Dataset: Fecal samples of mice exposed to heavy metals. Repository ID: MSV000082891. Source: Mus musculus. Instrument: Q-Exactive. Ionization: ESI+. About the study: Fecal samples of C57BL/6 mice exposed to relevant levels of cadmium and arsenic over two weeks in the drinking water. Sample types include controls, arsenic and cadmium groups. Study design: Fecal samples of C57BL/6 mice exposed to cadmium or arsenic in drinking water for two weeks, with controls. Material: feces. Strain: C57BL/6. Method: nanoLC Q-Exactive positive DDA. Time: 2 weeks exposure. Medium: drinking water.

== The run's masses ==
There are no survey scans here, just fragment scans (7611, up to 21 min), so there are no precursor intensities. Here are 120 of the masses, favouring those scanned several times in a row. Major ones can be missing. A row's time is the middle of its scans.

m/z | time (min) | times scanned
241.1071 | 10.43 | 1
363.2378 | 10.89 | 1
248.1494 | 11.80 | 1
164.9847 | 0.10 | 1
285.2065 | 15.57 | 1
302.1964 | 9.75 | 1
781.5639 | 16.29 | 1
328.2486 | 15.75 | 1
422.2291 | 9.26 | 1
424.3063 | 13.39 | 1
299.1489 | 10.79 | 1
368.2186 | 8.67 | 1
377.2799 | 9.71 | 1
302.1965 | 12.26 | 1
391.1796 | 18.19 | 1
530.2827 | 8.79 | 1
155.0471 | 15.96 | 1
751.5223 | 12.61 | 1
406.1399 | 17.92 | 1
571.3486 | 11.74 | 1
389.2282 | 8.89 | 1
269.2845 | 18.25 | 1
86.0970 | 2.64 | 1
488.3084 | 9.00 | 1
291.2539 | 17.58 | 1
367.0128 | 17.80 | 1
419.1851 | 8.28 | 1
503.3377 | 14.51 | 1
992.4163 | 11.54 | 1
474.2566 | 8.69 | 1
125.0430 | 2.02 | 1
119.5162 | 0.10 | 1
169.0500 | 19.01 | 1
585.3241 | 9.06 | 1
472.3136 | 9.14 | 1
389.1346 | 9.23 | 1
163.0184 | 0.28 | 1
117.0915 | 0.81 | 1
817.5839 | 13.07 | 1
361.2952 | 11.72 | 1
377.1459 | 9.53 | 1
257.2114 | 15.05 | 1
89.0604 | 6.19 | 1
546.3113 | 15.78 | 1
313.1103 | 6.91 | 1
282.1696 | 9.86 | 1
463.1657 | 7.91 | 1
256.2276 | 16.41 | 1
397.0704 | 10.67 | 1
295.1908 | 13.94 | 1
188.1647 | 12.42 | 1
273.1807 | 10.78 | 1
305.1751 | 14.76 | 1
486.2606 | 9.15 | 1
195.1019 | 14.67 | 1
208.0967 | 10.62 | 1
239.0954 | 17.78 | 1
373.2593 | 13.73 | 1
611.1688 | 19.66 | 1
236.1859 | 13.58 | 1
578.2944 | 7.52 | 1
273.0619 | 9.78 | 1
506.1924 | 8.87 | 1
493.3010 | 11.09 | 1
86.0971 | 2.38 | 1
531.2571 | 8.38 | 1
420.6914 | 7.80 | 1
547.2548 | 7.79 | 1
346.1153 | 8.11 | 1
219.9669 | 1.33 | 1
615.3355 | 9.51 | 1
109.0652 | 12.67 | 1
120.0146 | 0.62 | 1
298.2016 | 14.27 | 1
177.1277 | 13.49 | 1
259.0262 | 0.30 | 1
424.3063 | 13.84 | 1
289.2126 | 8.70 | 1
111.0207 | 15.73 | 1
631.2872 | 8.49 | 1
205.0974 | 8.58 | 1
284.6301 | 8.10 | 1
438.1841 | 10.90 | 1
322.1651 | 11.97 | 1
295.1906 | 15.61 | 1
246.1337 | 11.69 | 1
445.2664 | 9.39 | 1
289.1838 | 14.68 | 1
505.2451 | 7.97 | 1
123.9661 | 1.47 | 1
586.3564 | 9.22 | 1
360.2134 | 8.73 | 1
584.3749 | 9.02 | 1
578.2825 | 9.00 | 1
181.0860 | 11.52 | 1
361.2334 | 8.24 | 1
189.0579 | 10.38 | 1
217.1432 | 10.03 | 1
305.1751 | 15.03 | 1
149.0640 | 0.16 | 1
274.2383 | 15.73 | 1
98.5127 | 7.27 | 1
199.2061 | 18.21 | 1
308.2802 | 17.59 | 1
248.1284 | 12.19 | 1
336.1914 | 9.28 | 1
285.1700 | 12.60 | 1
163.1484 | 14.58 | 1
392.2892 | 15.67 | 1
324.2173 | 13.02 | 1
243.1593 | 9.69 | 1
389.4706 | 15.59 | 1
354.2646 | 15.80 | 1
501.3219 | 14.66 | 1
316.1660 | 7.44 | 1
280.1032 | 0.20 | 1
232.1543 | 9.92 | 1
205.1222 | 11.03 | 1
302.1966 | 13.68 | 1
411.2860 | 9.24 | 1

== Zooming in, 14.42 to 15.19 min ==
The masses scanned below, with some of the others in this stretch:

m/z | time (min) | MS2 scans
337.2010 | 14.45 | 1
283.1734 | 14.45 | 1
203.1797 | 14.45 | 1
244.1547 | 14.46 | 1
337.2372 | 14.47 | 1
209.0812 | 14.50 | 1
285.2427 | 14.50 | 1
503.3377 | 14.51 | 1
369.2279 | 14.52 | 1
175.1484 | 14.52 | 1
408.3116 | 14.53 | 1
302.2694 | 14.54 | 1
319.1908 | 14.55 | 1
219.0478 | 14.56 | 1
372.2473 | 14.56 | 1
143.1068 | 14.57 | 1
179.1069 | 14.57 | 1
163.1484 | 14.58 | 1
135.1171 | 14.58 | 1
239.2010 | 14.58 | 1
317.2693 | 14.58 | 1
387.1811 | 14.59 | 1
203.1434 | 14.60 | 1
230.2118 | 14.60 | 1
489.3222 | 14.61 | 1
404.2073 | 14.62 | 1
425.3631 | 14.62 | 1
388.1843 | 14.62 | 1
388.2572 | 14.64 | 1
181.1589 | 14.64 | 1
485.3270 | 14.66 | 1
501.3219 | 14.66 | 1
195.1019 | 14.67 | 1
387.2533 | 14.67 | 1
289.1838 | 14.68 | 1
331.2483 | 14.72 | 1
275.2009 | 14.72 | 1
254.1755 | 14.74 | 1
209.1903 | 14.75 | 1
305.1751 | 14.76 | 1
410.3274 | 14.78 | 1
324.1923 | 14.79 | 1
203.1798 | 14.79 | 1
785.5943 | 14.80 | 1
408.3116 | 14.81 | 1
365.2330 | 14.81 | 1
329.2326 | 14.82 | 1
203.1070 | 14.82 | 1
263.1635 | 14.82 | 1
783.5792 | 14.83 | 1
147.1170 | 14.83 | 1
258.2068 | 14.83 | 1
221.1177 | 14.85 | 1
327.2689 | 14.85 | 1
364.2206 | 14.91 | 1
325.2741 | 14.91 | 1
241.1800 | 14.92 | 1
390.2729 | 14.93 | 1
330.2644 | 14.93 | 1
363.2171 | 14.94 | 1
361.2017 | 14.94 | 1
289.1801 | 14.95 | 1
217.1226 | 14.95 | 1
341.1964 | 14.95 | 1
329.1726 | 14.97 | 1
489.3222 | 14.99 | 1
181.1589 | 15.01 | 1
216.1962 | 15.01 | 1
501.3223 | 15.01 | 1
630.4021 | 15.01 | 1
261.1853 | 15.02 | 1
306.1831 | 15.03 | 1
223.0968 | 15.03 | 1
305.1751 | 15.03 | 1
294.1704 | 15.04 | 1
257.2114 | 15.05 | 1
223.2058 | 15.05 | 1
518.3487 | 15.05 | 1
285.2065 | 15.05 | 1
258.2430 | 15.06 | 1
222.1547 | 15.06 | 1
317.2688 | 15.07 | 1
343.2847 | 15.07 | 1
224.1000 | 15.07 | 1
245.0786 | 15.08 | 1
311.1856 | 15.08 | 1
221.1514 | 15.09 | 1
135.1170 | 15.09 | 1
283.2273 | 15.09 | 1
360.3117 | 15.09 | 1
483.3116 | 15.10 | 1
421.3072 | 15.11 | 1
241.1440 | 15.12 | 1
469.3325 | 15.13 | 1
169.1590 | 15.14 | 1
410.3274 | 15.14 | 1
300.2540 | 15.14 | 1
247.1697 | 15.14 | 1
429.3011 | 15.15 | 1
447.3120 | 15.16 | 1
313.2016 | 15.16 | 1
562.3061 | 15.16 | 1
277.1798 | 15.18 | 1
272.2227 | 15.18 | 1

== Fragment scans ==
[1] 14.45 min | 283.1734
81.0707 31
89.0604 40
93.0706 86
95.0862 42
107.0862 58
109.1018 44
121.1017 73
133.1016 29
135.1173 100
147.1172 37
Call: By mass alone: 147.1172 C11H15+, 135.1173 C10H15+, 133.1016 C10H13+, 121.1017 C9H13+, 109.1018 C8H13+, 107.0862 C8H11+, 95.0862 C7H11+, 93.0706 C7H9+, 89.0604 C4H9O2+, 81.0707 C6H9+. Often a marker: 89.0604 (polyethylene glycol unit); isomers are possible.

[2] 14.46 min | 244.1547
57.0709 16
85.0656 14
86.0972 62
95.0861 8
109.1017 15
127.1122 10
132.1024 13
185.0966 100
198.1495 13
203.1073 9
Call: The ion is C12H22NO4+. (p = 0.99). Likely class: Carboxylic acids and derivatives.
Peaks:
  57.0709: C4H9+
  85.0656: C5H9O+
  86.0972: C5H12N+
  95.0861: C7H11+
  109.1017: C8H13+
  127.1122: C8H15O+
  132.1024: C6H14NO2+
  198.1495: C11H20NO2+ loss of CH2O2

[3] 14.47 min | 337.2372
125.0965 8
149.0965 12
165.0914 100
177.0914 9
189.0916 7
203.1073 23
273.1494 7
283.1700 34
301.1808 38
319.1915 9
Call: Ion C20H33O4+, likely [M+H]+ of C20H32O4; structure open. (p = 0.87).
Peaks:
  125.0965: C8H13O+
  149.0965: C10H13O+
  165.0914: C10H13O2+
  177.0914: C11H13O2+

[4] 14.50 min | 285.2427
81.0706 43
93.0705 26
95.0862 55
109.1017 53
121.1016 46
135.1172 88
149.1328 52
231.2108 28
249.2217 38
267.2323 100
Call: Level 3: related to FA 18:2;O, with -C (-12.0000 Da). Formula C17H32O3, [M+H]+. The scaffold is a hypothesis.
Peaks:
  81.0706: C6H9+
  93.0705: C7H9+
  95.0862: C7H11+
  109.1017: C8H13+
  121.1016: C9H13+
  135.1172: C10H15+
  149.1328: C11H17+
  231.2108: C17H27+ loss of 3 H2O
  249.2217: C17H29O+ loss of 2 H2O
  267.2323: C17H31O2+ loss of H2O

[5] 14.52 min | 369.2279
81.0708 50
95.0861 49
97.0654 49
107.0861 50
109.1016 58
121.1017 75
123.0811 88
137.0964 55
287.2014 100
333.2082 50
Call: Ion formula probably C20H33O6+. (p = 0.59).
Peaks:
  81.0708: C6H9+
  95.0861: C7H11+
  97.0654: C6H9O+
  107.0861: C8H11+
  109.1016: C8H13+
  121.1017: C9H13+
  123.0811: C8H11O+
  137.0964: C9H13O+
  287.2014: C19H27O2+
  333.2082: C20H29O4+ loss of 2 H2O

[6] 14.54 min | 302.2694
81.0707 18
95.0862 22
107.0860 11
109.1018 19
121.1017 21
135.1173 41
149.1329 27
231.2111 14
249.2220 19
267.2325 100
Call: Elutes with scan 4, and the two masses fit one molecule, C17H32O3, as [M+H]+ there and [M+NH4]+ here. So this ion is probably C17H36NO3+.
Peaks:
  81.0707: C6H9+
  95.0862: C7H11+
  107.0860: C8H11+
  109.1018: C8H13+
  121.1017: C9H13+
  135.1173: C10H15+
  149.1329: C11H17+
  231.2111: C17H27+
  249.2220: C17H29O+ loss of 2 H2O + NH3
  267.2325: C17H31O2+ loss of H2O + NH3

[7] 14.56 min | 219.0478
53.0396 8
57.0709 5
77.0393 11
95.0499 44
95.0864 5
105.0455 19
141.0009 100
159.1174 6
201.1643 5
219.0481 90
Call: [M+H]+ of C12H10O2S, probably Diphenylsulfone, O=S(=O)(c1ccccc1)c1ccccc1. (p = 0.71). Likely class: Benzene and substituted derivatives.
Peaks:
  53.0396: C4H5+
  77.0393: C6H5+ phenyl
  95.0499: C6H7O+
  141.0009: C6H5O2S+ (piece *S(=O)(=O)c1ccccc1)
  219.0481: C12H11O2S+ (precursor)
Ranked candidates for C12H10O2S [M+H]+:
  Diphenylsulfone, O=S(=O)(c1ccccc1)c1ccccc1 (0.71)
  none of these (0.29)

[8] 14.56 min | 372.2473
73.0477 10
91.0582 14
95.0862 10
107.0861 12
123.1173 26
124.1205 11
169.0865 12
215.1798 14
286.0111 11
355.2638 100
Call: By mass alone: 123.1173 C9H15+, 107.0861 C8H11+, 95.0862 C7H11+.

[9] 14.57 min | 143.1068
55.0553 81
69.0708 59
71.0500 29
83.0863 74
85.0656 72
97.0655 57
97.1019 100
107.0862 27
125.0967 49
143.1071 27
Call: Ion C8H15O2+, likely [M+H]+ of C8H14O2; structure open. (p = 0.83).
Peaks:
  55.0553: C4H7+ loss of C4H8O2
  69.0708: C5H9+ loss of C3H6O2
  71.0500: C4H7O+ loss of C4H8O
  83.0863: C6H11+ loss of C2H4O2
  85.0656: C5H9O+ loss of C3H6O
  97.0655: C6H9O+ loss of C2H6O
  97.1019: C7H13+ loss of CH2O2
  107.0862: C8H11+ loss of 2 H2O
  125.0967: C8H13O+ loss of H2O
  143.1071: C8H15O2+ (precursor)

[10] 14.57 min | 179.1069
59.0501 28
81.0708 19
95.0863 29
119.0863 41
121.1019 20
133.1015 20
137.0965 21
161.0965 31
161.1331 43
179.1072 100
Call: Ion C11H15O2+, likely [M+H]+ of C11H14O2; structure open. (p = 0.85).
Peaks:
  59.0501: C3H7O+
  81.0708: C6H9+ loss of C5H6O2
  95.0863: C7H11+ loss of C4H4O2
  119.0863: C9H11+ loss of C2H4O2
  121.1019: C9H13+ loss of C2H2O2
  133.1015: C10H13+ loss of CH2O2
  137.0965: C9H13O+ loss of C2H2O
  161.0965: C11H13O+ loss of H2O
  179.1072: C11H15O2+ (precursor)

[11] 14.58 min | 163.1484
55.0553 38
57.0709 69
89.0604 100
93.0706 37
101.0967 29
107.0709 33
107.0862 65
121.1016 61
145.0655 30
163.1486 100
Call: Ion C12H19+, likely [M+H-H2O]+ of C12H20O; structure open. A better scan would help confirm this. (p = 0.77).
Peaks:
  55.0553: C4H7+
  57.0709: C4H9+
  93.0706: C7H9+ loss of C5H10
  107.0862: C8H11+ loss of C4H8
  121.1016: C9H13+ loss of C3H6
  163.1486: C12H19+ (precursor)

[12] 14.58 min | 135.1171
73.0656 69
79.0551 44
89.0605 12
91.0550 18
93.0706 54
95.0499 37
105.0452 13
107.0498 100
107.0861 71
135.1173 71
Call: The ion is C10H15+.

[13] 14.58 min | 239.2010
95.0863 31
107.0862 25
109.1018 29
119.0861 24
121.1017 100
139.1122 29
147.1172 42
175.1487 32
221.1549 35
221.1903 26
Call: Ion C15H27O2+, likely [M+H]+ of C15H26O2; structure open. (p = 0.75).
Peaks:
  95.0863: C7H11+
  107.0862: C8H11+
  109.1018: C8H13+
  119.0861: C9H11+
  121.1017: C9H13+
  139.1122: C9H15O+
  175.1487: C13H19+
  221.1903: C15H25O+ loss of H2O

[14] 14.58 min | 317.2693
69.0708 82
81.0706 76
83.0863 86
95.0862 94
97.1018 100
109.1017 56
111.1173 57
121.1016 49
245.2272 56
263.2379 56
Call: [M+H]+ of C18H36O4; probably 9,10-Dihydroxystearic acid, CCCCCCCCC(O)C(O)CCCCCCCC(=O)O or a near isomer. (p = 0.82). Likely class: Fatty Acyls.
Peaks:
  69.0708: C5H9+
  81.0706: C6H9+
  83.0863: C6H11+
  95.0862: C7H11+
  97.1018: C7H13+
  109.1017: C8H13+
  111.1173: C8H15+
  121.1016: C9H13+
  245.2272: C18H29+
  263.2379: C18H31O+ loss of 3 H2O

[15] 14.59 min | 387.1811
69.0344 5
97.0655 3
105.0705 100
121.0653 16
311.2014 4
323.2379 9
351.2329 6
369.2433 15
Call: Ion C22H27O6+, likely [M+H]+ of C22H26O6; structure open. (p = 0.88).
Peaks:
  69.0344: C4H5O+
  105.0705: C8H9+
  121.0653: C8H9O+
Ranked candidates for C22H26O6 [M+H]+:
  Cc1ccc(C2OC3COC(c4ccc(C)cc4)OC3C(C(O)CO)O2)cc1 (0.51)
  Cc1ccc(C2OCC(C3OC(c4ccc(C)cc4)OC3C(O)CO)O2)cc1 (0.05)
  Cc1ccc(C2OCC(C(O)C(O)C3COC(c4ccc(C)cc4)O3)O2)cc1 (0.04)
  none of these (0.40)

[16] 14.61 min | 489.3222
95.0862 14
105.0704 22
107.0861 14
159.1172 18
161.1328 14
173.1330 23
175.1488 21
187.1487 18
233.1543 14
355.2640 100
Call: Ion formula probably C29H45O6+. (p = 0.81).
Peaks:
  95.0862: C7H11+
  105.0704: C8H9+
  107.0861: C8H11+
  159.1172: C12H15+
  161.1328: C12H17+
  173.1330: C13H17+
  175.1488: C13H19+
  187.1487: C14H19+
  233.1543: C15H21O2+
  355.2640: C24H35O2+
Ranked candidates for C29H44O6 [M+H]+:
  CC1(C)CCC2(C(=O)O)CCC3=C(CCC4C3(C)CCC3C4(C)CC(O)C(O)C3(C)C(=O)O)C2C1 (0.11)
  none of these (0.89)

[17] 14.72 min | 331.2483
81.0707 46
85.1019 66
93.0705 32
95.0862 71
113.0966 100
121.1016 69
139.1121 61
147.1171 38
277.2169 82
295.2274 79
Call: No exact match. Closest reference: FA 18:1;O2 ([M+H]+ 315.2530), shifted by +15.9949 (+O). Ion C18H35O5+, neutral C18H34O5. The scaffold is a hypothesis.
Peaks:
  81.0707: C6H9+
  85.1019: C6H13+
  93.0705: C7H9+
  95.0862: C7H11+
  113.0966: C7H13O+
  121.1016: C9H13+
  139.1121: C9H15O+
  147.1171: C11H15+
  277.2169: C18H29O2+ loss of 3 H2O
  295.2274: C18H31O3+ loss of 2 H2O

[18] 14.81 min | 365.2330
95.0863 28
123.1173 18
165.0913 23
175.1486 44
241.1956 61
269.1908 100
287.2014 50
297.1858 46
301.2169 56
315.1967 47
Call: Ion C21H33O5+, likely [M+H]+ of C21H32O5; structure open. (p = 0.89).
Peaks:
  95.0863: C7H11+
  123.1173: C9H15+
  165.0913: C10H13O2+
  175.1486: C13H19+
  241.1956: C18H25+
  269.1908: C19H25O+
  287.2014: C19H27O2+ loss of C2H6O3
  297.1858: C20H25O2+
  301.2169: C20H29O2+ loss of CH2O2 + H2O
  315.1967: C20H27O3+

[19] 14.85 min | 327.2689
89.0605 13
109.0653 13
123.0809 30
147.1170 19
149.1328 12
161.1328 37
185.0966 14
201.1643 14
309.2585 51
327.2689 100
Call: The ion is C23H35O+. (p = 1.00). Likely class: Steroids and steroid derivatives.
Peaks:
  109.0653: C7H9O+
  123.0809: C8H11O+
  147.1170: C11H15+
  149.1328: C11H17+
  161.1328: C12H17+
  185.0966: C13H13O+
  201.1643: C15H21+
  309.2585: C23H33+ loss of H2O
  327.2689: C23H35O+ (precursor)

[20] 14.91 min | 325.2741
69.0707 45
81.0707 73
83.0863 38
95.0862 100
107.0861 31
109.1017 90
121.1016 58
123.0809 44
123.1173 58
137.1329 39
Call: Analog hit: FA 20:3 | [M+H]+ | delta +18.0106 | +H2O. Ion formula C20H37O3+. The link is tentative.
Peaks:
  69.0707: C5H9+
  81.0707: C6H9+
  83.0863: C6H11+
  95.0862: C7H11+
  107.0861: C8H11+
  109.1017: C8H13+
  121.1016: C9H13+
  123.0809: C8H11O+
  123.1173: C9H15+
  137.1329: C10H17+

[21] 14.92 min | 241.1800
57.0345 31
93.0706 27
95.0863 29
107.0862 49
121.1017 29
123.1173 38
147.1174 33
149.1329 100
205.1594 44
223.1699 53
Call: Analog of ilicic acid (C=C(C(=O)O)C1CCC2(C)CCCC(C)(O)C2C1); mass difference -12.0000, -C. Ion C14H25O3+, neutral C14H24O3. The scaffold is a hypothesis.
Peaks:
  93.0706: C7H9+
  95.0863: C7H11+
  107.0862: C8H11+
  121.1017: C9H13+
  123.1173: C9H15+
  147.1174: C11H15+
  205.1594: C14H21O+ loss of 2 H2O
  223.1699: C14H23O2+ loss of H2O

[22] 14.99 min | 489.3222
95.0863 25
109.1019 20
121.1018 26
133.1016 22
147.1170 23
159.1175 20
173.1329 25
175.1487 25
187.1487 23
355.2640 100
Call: Ion formula probably C29H45O6+. (p = 0.81).
Peaks:
  95.0863: C7H11+
  109.1019: C8H13+
  121.1018: C9H13+
  133.1016: C10H13+
  147.1170: C11H15+
  159.1175: C12H15+
  173.1329: C13H17+
  175.1487: C13H19+
  187.1487: C14H19+
  355.2640: C24H35O2+
Ranked candidates for C29H44O6 [M+H]+:
  CC1(C)CCC2(C(=O)O)CCC3=C(CCC4C3(C)CCC3C4(C)CC(O)C(O)C3(C)C(=O)O)C2C1 (0.11)
  none of these (0.89)

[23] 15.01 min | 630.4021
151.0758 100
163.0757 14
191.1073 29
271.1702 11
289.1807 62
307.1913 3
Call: Ranked ion formulas (unconfirmed): C36H56NO8+, score 0.65. Under C36H56NO8+: fragment formulas: 289.1807 C18H25O3+, 271.1702 C18H23O2+, 191.1073 C12H15O2+, 163.0757 C10H11O2+, 151.0758 C9H11O2+.

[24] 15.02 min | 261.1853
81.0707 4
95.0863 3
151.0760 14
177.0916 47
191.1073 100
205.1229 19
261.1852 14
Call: The ion is C17H25O2+. (p = 1.00). Likely class: Prenol lipids.
Peaks:
  81.0707: C6H9+
  151.0760: C9H11O2+
  177.0916: C11H13O2+ loss of C6H12
  191.1073: C12H15O2+ loss of C5H10
  205.1229: C13H17O2+ loss of C4H8
  261.1852: C17H25O2+ (precursor)
Ranked candidates for C17H26O3 [M+H-H2O]+:
  Paradol, CCCCCCCC(=O)CCc1ccc(O)c(OC)c1 (0.23)
  none of these (0.77)

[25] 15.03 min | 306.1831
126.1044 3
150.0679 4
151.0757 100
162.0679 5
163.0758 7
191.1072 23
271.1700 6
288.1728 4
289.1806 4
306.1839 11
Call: Ranked ion formulas (unconfirmed): C16H24N3O3+, score 0.51. If right, neutral C16H23N3O3, [M+H]+. Under C16H24N3O3+: fragment formulas: 191.1072 C12H15O2+, 163.0758 C10H11O2+, 151.0757 C9H11O2+.

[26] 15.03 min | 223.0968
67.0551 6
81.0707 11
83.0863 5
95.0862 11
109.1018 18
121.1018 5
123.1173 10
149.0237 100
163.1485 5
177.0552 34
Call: [M+H]+ of C12H14O4: Diethyl phthalate, CCOC(=O)c1ccccc1C(=O)OCC, or an isomer much like it. (p = 0.90). Likely class: Benzene and substituted derivatives.
Peaks:
  67.0551: C5H7+
  81.0707: C6H9+
  83.0863: C6H11+
  95.0862: C7H11+
  109.1018: C8H13+
  121.1018: C9H13+
  123.1173: C9H15+ loss of C3O4
  149.0237: C8H5O3+ loss of C4H10O
  177.0552: C10H9O3+ loss of C2H6O
Ranked candidates for C12H14O4 [M+H]+:
  Diethyl phthalate, CCOC(=O)c1ccccc1C(=O)OCC (0.41)
  none of these (0.59)

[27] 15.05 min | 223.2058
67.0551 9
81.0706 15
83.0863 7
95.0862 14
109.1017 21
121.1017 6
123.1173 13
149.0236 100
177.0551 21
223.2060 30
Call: Ion C15H27O+, likely [M+H]+ of C15H26O; structure open. Some main peaks are unassigned, so the spectrum may be mixed.

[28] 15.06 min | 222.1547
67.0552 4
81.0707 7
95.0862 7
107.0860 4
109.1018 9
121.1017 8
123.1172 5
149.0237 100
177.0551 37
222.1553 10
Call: Ion formula probably C12H22NaO2+. The selected precursor is its M+1 isotope peak.

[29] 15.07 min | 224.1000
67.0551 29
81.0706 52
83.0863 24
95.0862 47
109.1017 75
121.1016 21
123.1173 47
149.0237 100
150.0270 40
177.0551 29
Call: [M+H]+ of C12H14O4, probably Diethyl phthalate, CCOC(=O)c1ccccc1C(=O)OCC. (p = 0.77) Likely class: Benzene and substituted derivatives. The selected precursor is its M+1 isotope peak.

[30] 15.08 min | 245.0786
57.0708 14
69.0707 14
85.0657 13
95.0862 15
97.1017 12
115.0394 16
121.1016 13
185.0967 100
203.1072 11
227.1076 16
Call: Appears at about the same time as scan 26, and together they fit one molecule, C12H14O4, as [M+H]+ there and [M+Na]+ here. The ion is then C12H14NaO4+.

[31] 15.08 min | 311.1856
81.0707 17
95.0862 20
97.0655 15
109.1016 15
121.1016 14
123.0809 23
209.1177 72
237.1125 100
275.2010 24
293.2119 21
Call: Ion C17H27O5+, likely [M+H]+ of C17H26O5; structure open. (p = 0.83).
Peaks:
  81.0707: C6H9+
  95.0862: C7H11+
  97.0655: C6H9O+
  109.1016: C8H13+
  121.1016: C9H13+
  123.0809: C8H11O+
  209.1177: C12H17O3+
  237.1125: C13H17O4+ loss of C4H10O

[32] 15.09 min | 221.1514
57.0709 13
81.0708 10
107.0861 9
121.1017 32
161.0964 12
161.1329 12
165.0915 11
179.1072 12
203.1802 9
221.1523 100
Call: The ion is C12H22NaO2+. (p = 0.90).
Peaks:
  57.0709: C4H9+
  81.0708: C6H9+
  107.0861: C8H11+
  121.1017: C9H13+
  161.1329: C12H17+
  221.1523: C12H22NaO2+ (precursor)

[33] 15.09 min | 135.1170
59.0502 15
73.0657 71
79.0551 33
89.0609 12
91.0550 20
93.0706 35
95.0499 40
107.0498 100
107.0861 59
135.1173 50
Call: The ion is C10H15+.

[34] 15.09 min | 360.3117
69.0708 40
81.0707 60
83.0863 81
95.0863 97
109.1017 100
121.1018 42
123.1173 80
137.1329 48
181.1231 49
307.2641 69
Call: Ion C20H42NO4+, likely [M+NH4]+ of C20H38O4; structure open. (p = 0.86).
Peaks:
  69.0708: C5H9+
  81.0707: C6H9+
  83.0863: C6H11+
  95.0863: C7H11+
  109.1017: C8H13+
  121.1018: C9H13+
  123.1173: C9H15+
  137.1329: C10H17+
  181.1231: C11H17O2+
  307.2641: C20H35O2+ loss of 2 H2O + NH3

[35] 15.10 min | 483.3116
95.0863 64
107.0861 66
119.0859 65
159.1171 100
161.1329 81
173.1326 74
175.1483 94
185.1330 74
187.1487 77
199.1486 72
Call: The ion is C30H43O5+. (p = 0.99).
Peaks:
  95.0863: C7H11+
  107.0861: C8H11+
  119.0859: C9H11+
  159.1171: C12H15+
  161.1329: C12H17+
  173.1326: C13H17+
  175.1483: C13H19+
  185.1330: C14H17+
  187.1487: C14H19+
  199.1486: C15H19+

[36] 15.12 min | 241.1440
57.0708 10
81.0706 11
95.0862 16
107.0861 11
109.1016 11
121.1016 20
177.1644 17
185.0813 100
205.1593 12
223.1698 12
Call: Ion C13H21O4+, likely [M+H]+ of C13H20O4; structure open. (p = 0.89).
Peaks:
  57.0708: C4H9+
  81.0706: C6H9+
  95.0862: C7H11+
  107.0861: C8H11+
  109.1016: C8H13+
  121.1016: C9H13+
  185.0813: C9H13O4+ loss of C4H8

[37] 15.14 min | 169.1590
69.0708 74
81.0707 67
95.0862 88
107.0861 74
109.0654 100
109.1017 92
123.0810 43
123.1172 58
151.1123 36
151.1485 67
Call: Ion C11H21O+, likely [M+H]+ of C11H20O; structure open. (p = 0.88).
Peaks:
  69.0708: C5H9+
  81.0707: C6H9+ loss of C5H12O
  95.0862: C7H11+ loss of C4H10O
  107.0861: C8H11+
  109.1017: C8H13+ loss of C3H8O
  123.1172: C9H15+ loss of C2H6O
  151.1485: C11H19+ loss of H2O
Ranked candidates for C11H20O [M+H]+:
  4,8-Dimethylnona-3,7-dien-2-ol, CC(C)=CCCC(C)=CC(C)O (0.09)
  5,7-dimethylnon-5-en-2-one, CCC(C)C=C(C)CCC(C)=O (0.07)
  6,8-dimethylnon-5-en-2-one, CC(=O)CCC=C(C)CC(C)C (0.06)
  5-methyldec-5-en-2-one, CCCCC=C(C)CCC(C)=O (0.06)
  none of these (0.72)

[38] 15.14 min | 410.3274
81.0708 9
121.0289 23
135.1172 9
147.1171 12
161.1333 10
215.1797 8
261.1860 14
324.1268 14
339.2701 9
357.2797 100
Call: Ion C24H44NO4+, likely [M+NH4]+ of C24H40O4; structure open. (p = 0.92). Likely class: Steroids and steroid derivatives.
Peaks:
  81.0708: C6H9+
  121.0289: C7H5O2+
  135.1172: C10H15+
  147.1171: C11H15+
  161.1333: C12H17+
  215.1797: C16H23+
  339.2701: C24H35O+
  357.2797: C24H37O2+ loss of 2 H2O + NH3
Ranked candidates for C24H40O4 [M+NH4]+:
  CC(CCC(=O)O)C1CCC2C3CCC4CC(O)CCC4(C)C3C(O)CC12C (0.07)
  Deoxycholic acid, CC(CCC(=O)O)C1CCC2C3CCC4CC(O)CCC4(C)C3CC(O)C12C (0.06)
  Hyodeoxycholic acid, CC(CCC(=O)O)C1CCC2C3CC(O)C4CC(O)CCC4(C)C3CCC12C (0.06)
  CC1CCC2(C)C(C1)CC(O)C1C3CCC(C(C)CCC(=O)O)C3C(O)CC12 (0.04)
  1beta,3alpha-Dihydroxy-5beta-cholan-24-oic Acid, CC(CCC(=O)O)C1CCC2C3CCC4CC(O)CC(O)C4(C)C3CCC12C (0.04)
  none of these (0.73)

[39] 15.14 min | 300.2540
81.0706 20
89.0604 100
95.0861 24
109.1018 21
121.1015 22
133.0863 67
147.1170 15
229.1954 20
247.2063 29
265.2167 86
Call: Ion C17H34NO3+, likely [M+NH4]+ of C17H30O3; structure open. (p = 0.89).
Peaks:
  81.0706: C6H9+
  95.0861: C7H11+
  109.1018: C8H13+
  121.1015: C9H13+
  147.1170: C11H15+
  229.1954: C17H25+
  247.2063: C17H27O+ loss of 2 H2O + NH3
  265.2167: C17H29O2+ loss of H2O + NH3

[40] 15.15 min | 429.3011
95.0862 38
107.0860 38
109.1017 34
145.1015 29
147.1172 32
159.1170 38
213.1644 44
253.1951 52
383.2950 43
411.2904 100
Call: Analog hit: Gitoxigenin | CC12CCC(O)CC1CCC1C2CCC2(C)C(C3=CC(=O)OC3)C(O)CC12O | [M+H-H2O]+ | delta +56.0626 | +C4H8. That gives C27H41O4+. The formula is firmer than the structure.
Peaks:
  95.0862: C7H11+
  107.0860: C8H11+
  109.1017: C8H13+
  145.1015: C11H13+
  147.1172: C11H15+
  159.1170: C12H15+
  213.1644: C16H21+
  253.1951: C19H25+
  411.2904: C27H39O3+ loss of H2O

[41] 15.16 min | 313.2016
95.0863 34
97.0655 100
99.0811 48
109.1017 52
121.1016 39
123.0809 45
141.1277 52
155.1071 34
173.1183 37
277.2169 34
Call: Ion C17H29O5+, likely [M+H]+ of C17H28O5; structure open. (p = 0.72).
Peaks:
  95.0863: C7H11+
  97.0655: C6H9O+
  99.0811: C6H11O+
  109.1017: C8H13+
  121.1016: C9H13+
  123.0809: C8H11O+
  141.1277: C9H17O+
  155.1071: C9H15O2+
  173.1183: C9H17O3+

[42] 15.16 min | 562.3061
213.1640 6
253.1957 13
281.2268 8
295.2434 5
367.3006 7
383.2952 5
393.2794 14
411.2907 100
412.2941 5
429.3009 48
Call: Ion C27H48NO9S+, likely [M+NH4]+ of C27H44O9S; structure open.

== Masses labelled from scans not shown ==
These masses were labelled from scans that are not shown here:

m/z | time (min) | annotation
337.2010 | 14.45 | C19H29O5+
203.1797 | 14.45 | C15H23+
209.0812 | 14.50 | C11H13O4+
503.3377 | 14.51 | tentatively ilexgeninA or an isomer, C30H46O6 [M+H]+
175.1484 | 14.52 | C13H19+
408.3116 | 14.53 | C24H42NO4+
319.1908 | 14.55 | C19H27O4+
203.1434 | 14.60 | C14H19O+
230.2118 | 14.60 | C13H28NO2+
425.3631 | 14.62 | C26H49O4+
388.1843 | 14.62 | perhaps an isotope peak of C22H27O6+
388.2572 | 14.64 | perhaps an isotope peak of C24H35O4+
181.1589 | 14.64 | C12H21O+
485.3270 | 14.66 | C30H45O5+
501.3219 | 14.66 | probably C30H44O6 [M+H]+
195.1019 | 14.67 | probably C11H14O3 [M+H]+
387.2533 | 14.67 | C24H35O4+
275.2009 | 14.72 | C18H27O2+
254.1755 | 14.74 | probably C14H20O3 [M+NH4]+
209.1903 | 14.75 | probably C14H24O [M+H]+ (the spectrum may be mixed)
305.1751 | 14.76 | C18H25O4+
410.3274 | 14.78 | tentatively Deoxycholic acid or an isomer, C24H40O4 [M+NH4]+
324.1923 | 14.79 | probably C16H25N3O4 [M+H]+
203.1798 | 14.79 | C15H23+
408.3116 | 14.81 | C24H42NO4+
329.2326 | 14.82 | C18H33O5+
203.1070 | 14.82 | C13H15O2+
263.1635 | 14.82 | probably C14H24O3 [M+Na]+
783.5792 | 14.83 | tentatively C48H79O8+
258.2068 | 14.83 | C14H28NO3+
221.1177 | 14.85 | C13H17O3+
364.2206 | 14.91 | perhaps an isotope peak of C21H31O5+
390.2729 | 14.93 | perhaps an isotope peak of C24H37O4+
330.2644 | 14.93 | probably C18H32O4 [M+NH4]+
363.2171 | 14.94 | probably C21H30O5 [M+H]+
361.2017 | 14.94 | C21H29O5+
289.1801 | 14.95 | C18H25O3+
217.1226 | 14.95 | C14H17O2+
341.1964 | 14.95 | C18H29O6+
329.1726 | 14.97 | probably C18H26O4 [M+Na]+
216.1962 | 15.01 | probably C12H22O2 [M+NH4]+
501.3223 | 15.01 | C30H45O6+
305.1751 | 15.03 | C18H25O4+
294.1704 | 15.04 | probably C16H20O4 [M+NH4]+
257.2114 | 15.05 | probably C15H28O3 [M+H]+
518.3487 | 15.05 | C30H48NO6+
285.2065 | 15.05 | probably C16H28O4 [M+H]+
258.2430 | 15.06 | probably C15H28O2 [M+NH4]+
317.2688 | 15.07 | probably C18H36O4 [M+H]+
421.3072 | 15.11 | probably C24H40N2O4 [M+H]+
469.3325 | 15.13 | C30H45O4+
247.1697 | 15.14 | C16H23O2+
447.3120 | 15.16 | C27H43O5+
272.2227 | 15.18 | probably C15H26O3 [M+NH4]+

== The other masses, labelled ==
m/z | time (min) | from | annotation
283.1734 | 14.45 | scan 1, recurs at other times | not assigned (perhaps background, or a peak's tail)
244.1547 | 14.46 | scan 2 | C12H22NO4+
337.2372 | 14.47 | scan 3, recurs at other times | probably C20H32O4 [M+H]+ (perhaps background, or a peak's tail)
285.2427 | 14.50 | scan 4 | probably C17H32O3 [M+H]+
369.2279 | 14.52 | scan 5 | tentatively C20H33O6+
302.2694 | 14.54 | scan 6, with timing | probably [M+NH4]+ of the molecule that gives 285.2427 (C17H32O3)
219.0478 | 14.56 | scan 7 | likely Diphenylsulfone, C12H10O2S [M+H]+, usually a lab contaminant
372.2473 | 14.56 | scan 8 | not assigned
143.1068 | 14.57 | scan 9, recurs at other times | probably C8H14O2 [M+H]+ (perhaps background, or a peak's tail)
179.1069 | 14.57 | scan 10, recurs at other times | probably C11H14O2 [M+H]+ (perhaps background, or a peak's tail)
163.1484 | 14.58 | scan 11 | probably C12H20O [M+H-H2O]+
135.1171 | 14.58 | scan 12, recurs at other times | probably C10H15+ (perhaps background, or a peak's tail)
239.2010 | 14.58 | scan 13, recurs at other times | probably C15H26O2 [M+H]+ (perhaps background, or a peak's tail)
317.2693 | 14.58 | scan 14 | likely 9,10-Dihydroxystearic acid or an isomer, C18H36O4 [M+H]+
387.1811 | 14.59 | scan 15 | probably C22H26O6 [M+H]+
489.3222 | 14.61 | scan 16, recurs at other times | tentatively C29H45O6+ (perhaps background, or a peak's tail)
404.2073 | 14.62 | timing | probably [M+NH4]+ of the molecule that gives 387.1811 (C22H26O6)
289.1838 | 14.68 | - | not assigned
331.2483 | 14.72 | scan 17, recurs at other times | probably C18H34O5 [M+H]+ (perhaps background, or a peak's tail)
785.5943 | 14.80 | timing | probably [2M+H]+ of the molecule that gives 410.3274 (tentatively Deoxycholic acid or an isomer)
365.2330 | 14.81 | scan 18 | probably C21H32O5 [M+H]+
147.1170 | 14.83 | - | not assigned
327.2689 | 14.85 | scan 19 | C23H35O+
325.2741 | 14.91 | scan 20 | C20H37O3+
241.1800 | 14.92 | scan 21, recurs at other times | C14H25O3+ (perhaps background, or a peak's tail)
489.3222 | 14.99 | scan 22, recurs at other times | tentatively C29H45O6+ (perhaps background, or a peak's tail)
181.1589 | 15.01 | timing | probably [M+H-H2O]+ of the molecule that gives 216.1962 (C12H22O2)
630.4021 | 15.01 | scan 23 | not assigned
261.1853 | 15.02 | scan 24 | C17H25O2+
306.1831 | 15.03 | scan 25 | not assigned
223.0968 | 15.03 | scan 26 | Diethyl phthalate or an isomer, C12H14O4 [M+H]+, usually a lab contaminant
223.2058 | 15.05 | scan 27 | probably C15H26O [M+H]+ (the spectrum may be mixed)
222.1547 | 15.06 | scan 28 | perhaps an isotope peak of C12H22NaO2+
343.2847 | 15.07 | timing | probably [M+H]+ of the molecule that gives 360.3117 (C20H38O4)
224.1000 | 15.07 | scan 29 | perhaps an isotope peak of C12H15O4+
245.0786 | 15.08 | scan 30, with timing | probably [M+Na]+ of the molecule that gives 223.0968 (Diethyl phthalate or an isomer), usually a lab contaminant
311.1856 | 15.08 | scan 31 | probably C17H26O5 [M+H]+
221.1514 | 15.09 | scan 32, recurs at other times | C12H22NaO2+ (perhaps background, or a peak's tail)
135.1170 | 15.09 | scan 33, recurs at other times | probably C10H15+ (perhaps background, or a peak's tail)
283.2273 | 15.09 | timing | probably [M+H]+ of the molecule that gives 300.2540 (C17H30O3)
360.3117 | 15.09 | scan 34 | probably C20H38O4 [M+NH4]+
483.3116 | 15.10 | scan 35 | C30H43O5+
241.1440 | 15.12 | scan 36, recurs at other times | probably C13H20O4 [M+H]+ (perhaps background, or a peak's tail)
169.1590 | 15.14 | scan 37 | probably C11H20O [M+H]+
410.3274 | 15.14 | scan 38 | probably C24H40O4 [M+NH4]+
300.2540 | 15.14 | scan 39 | probably C17H30O3 [M+NH4]+
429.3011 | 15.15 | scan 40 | C27H41O4+
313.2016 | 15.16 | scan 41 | probably C17H28O5 [M+H]+
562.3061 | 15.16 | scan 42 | probably C27H44O9S [M+NH4]+
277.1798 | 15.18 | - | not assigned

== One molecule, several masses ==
- At 14.50 min, 2 masses probably come from one molecule, C17H32O3: 285.2427 [M+H]+ and 302.2694 [M+NH4]+.
- At 14.59 min, 2 masses probably come from one molecule, C22H26O6: 387.1811 [M+H]+ and 404.2073 [M+NH4]+.
- At 14.78 min, 2 masses probably come from one molecule, tentatively Deoxycholic acid or an isomer (C24H40O4): 410.3274 [M+NH4]+ and 785.5943 [2M+H]+.
- At 15.01 min, 2 masses probably come from one molecule, C12H22O2: 216.1962 [M+NH4]+ and 181.1589 [M+H-H2O]+.
- At 15.03 min, 2 masses probably come from one molecule, Diethyl phthalate or an isomer (C12H14O4), usually a lab contaminant: 223.0968 [M+H]+ and 245.0786 [M+Na]+.
- At 15.09 min, 2 masses probably come from one molecule, C20H38O4: 360.3117 [M+NH4]+ and 343.2847 [M+H]+.
- At 15.14 min, 2 masses probably come from one molecule, C17H30O3: 300.2540 [M+NH4]+ and 283.2273 [M+H]+.